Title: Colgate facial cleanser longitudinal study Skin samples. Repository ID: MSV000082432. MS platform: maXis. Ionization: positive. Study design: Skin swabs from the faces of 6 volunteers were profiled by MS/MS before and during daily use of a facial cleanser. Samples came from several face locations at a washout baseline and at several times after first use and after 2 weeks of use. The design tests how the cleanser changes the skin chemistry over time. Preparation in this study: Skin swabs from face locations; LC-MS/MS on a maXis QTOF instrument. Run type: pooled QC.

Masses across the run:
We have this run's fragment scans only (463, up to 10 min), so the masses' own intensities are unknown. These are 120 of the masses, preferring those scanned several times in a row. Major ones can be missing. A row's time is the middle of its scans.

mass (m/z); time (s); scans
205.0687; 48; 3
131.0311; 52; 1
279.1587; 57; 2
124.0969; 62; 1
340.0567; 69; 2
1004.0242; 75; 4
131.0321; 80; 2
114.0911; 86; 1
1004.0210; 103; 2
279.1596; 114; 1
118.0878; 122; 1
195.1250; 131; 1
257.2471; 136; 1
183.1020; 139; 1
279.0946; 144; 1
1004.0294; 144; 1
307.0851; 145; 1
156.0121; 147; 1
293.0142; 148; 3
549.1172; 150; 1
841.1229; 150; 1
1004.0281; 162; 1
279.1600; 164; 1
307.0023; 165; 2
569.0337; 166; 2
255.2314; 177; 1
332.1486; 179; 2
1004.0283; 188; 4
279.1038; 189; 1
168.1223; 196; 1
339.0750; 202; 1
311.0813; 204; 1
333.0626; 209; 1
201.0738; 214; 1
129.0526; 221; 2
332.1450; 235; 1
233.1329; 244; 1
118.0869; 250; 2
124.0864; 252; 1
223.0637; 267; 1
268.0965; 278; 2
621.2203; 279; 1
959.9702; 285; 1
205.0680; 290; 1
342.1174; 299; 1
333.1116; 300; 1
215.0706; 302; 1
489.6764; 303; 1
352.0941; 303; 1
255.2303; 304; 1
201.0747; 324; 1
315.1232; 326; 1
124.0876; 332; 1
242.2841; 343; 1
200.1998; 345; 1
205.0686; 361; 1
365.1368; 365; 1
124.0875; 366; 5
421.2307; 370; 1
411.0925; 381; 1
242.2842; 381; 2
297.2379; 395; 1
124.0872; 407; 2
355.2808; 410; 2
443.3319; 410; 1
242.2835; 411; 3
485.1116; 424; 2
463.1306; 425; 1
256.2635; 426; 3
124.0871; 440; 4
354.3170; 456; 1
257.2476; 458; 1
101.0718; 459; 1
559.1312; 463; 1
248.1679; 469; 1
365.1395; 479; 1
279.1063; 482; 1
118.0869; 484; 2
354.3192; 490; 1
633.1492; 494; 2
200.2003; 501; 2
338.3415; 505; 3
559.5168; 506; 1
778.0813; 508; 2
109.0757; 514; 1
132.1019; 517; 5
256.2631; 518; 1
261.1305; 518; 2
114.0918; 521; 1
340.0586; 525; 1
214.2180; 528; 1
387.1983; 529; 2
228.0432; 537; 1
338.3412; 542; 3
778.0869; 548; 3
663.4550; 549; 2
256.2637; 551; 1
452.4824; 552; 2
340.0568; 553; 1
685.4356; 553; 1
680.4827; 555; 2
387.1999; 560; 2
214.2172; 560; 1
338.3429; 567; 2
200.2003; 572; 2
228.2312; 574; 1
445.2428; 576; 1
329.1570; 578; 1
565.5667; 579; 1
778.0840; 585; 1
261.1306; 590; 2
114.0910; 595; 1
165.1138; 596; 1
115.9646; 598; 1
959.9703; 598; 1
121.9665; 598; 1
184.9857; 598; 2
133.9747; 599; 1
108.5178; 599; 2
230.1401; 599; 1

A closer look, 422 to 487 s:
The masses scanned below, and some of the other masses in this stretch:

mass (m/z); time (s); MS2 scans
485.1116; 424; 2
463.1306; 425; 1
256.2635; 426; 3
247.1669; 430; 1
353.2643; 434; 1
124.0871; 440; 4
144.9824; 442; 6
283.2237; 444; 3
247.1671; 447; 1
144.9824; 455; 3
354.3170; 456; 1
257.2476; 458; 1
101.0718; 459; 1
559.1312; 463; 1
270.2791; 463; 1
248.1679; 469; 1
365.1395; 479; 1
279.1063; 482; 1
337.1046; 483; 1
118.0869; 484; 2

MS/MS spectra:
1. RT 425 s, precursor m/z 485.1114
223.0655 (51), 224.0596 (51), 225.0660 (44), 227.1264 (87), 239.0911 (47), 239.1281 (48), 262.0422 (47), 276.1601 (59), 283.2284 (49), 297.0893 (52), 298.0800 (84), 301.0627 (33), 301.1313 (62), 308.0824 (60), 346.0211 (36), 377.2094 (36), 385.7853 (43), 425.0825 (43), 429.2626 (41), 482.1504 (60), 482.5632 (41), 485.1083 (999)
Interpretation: Best ion formula, uncertain: C23H21F3N2NaO3S+. Another ion of the same compound would help confirm this. Estimated probability 0.78.
Fragment ions: 262.0422 C15H7F2NNa+; 298.0800 C16H12F3NNa+; 485.1083 precursor

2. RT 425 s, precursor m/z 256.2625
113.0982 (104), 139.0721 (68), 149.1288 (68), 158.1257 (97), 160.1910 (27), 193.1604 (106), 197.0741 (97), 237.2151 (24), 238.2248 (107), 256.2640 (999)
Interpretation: Best ion formula, uncertain: C16H34NO+.

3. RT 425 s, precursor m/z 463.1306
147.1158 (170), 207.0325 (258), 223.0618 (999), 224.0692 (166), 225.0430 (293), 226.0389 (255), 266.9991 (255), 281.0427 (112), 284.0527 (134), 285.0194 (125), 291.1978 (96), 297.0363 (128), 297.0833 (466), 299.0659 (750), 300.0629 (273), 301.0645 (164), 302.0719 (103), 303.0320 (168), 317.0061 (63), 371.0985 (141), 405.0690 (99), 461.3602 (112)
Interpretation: Reads as siloxane background ion. Estimated probability 0.72.

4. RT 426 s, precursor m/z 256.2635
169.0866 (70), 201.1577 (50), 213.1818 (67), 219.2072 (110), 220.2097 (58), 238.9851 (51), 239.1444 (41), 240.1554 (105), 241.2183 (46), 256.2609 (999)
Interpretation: Best ion formula, uncertain: C16H34NO+.

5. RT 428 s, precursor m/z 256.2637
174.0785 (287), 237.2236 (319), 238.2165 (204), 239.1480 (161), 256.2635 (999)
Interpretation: Best ion formula, uncertain: C16H34NO+. A better scan would help confirm this.

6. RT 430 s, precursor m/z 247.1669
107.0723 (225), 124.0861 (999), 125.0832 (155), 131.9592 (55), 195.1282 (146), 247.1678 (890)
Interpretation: Best ion formula, uncertain: C12H19N6+. A better scan would help confirm this. Estimated probability 0.62.
Fragment ions: 124.0861 C6H10N3+; 125.0832 C5H9N4+; 247.1678 precursor

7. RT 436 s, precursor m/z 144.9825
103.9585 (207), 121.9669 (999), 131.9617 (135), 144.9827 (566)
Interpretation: Reads as chromium adduct ion (CrC2H7NO3+). Estimated probability 0.86.

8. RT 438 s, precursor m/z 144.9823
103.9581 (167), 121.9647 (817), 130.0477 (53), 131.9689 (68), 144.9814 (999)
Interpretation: Best ion formula, uncertain: C5H2N2NaS+. A better scan would help confirm this.

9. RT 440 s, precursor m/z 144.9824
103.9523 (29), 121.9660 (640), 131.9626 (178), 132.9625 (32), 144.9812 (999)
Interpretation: Reads as inorganic or metal-containing ion. Estimated probability 0.80.

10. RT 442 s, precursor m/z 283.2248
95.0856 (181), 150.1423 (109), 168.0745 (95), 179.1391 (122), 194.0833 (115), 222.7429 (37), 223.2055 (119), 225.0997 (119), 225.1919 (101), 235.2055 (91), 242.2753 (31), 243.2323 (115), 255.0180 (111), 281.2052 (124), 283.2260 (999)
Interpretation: Best ion formula, uncertain: C15H32NaO3+. Another ion of the same compound would help confirm this.

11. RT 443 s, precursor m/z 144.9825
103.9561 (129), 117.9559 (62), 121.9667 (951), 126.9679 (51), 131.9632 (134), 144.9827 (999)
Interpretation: Reads as inorganic or metal-containing ion. Estimated probability 0.80.

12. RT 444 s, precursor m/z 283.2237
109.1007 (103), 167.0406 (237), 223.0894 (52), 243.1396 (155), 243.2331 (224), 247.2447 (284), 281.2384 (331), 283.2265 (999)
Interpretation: Best ion formula, uncertain: C15H32NaO3+. Another ion of the same compound would help confirm this.

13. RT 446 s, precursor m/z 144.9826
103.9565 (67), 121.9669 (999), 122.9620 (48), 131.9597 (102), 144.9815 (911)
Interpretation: Reads as chromium adduct ion (CrC2H7NO3+). Estimated probability 0.86.

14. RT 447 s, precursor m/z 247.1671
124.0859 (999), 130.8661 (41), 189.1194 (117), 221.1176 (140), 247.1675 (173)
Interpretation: Best ion formula, uncertain: C12H19N6+. A better scan would help confirm this. Estimated probability 0.79.
Fragment ions: 124.0859 C6H10N3+; 247.1675 precursor

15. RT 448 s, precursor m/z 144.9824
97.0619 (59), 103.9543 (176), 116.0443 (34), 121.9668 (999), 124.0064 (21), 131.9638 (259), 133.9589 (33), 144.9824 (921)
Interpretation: Best ion formula, uncertain: C5H2N2NaS+. A better scan would help confirm this. Much of the strong signal is not assigned to this ion.

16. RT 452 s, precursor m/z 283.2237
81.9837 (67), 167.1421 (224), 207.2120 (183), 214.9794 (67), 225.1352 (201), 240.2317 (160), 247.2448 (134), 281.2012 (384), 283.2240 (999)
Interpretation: Best ion formula, uncertain: C15H32NaO3+. Another ion of the same compound would help confirm this.

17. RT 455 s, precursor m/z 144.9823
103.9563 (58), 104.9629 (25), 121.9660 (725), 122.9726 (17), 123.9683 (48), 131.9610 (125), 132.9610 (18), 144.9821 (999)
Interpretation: Best ion formula, uncertain: C5H2N2NaS+. A better scan would help confirm this.

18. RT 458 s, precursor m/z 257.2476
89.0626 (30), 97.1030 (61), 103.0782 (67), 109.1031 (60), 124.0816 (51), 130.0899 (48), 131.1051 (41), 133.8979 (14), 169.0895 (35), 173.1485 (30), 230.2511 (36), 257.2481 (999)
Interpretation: C16H33O2+; most likely C16H32O2 as [M+H]+. No structure assigned.

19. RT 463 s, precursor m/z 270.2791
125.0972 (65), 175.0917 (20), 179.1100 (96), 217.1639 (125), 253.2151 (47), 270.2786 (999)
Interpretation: Best ion formula, uncertain: C17H36NO+. A better scan would help confirm this.

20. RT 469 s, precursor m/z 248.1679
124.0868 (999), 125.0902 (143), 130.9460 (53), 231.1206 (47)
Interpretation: C12H19N6+; most likely C12H18N6 as [M+H]+. No structure assigned. What was isolated is the M+1 isotope of that ion. Estimated probability 0.79.

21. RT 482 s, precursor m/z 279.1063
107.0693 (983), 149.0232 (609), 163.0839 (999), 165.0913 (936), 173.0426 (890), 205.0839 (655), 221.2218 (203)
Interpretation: Low-mass fragments fit 107.0693 C4H11O3+. Formula candidates: C12H15N4O4+ 0.09. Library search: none.

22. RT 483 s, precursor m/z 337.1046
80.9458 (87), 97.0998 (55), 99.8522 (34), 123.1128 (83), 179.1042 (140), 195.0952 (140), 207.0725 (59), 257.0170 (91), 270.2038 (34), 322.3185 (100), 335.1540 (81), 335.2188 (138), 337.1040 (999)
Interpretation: Best ion formula, uncertain: C18H18NaO5+. A better scan would help confirm this.

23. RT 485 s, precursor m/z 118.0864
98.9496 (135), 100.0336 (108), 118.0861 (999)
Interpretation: Best ion formula, uncertain: C5H12NO2+. A better scan would help confirm this.

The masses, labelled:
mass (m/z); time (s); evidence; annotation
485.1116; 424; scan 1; tentatively C23H21F3N2NaO3S+
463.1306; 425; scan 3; probably a siloxane background ion
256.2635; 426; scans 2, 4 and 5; tentatively C16H34NO+
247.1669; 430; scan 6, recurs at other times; tentatively C12H19N6+ (perhaps background, or a peak's tail)
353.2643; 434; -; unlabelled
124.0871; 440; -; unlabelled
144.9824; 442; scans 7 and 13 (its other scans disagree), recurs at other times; probably a chromium adduct ion (perhaps background, or a peak's tail)
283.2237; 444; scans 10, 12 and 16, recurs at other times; tentatively C15H32NaO3+ (perhaps background, or a peak's tail)
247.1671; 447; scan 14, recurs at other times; tentatively C12H19N6+ (perhaps background, or a peak's tail)
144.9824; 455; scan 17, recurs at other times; tentatively C5H2N2NaS+ (perhaps background, or a peak's tail)
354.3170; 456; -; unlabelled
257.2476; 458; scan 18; probably C16H32O2 [M+H]+
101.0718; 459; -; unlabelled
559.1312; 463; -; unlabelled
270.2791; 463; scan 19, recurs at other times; tentatively C17H36NO+ (perhaps background, or a peak's tail)
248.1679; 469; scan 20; perhaps an isotope peak of C12H19N6+
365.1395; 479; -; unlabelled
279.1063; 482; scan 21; unlabelled
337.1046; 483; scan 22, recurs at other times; tentatively C18H18NaO5+ (perhaps background, or a peak's tail)
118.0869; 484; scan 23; tentatively C5H12NO2+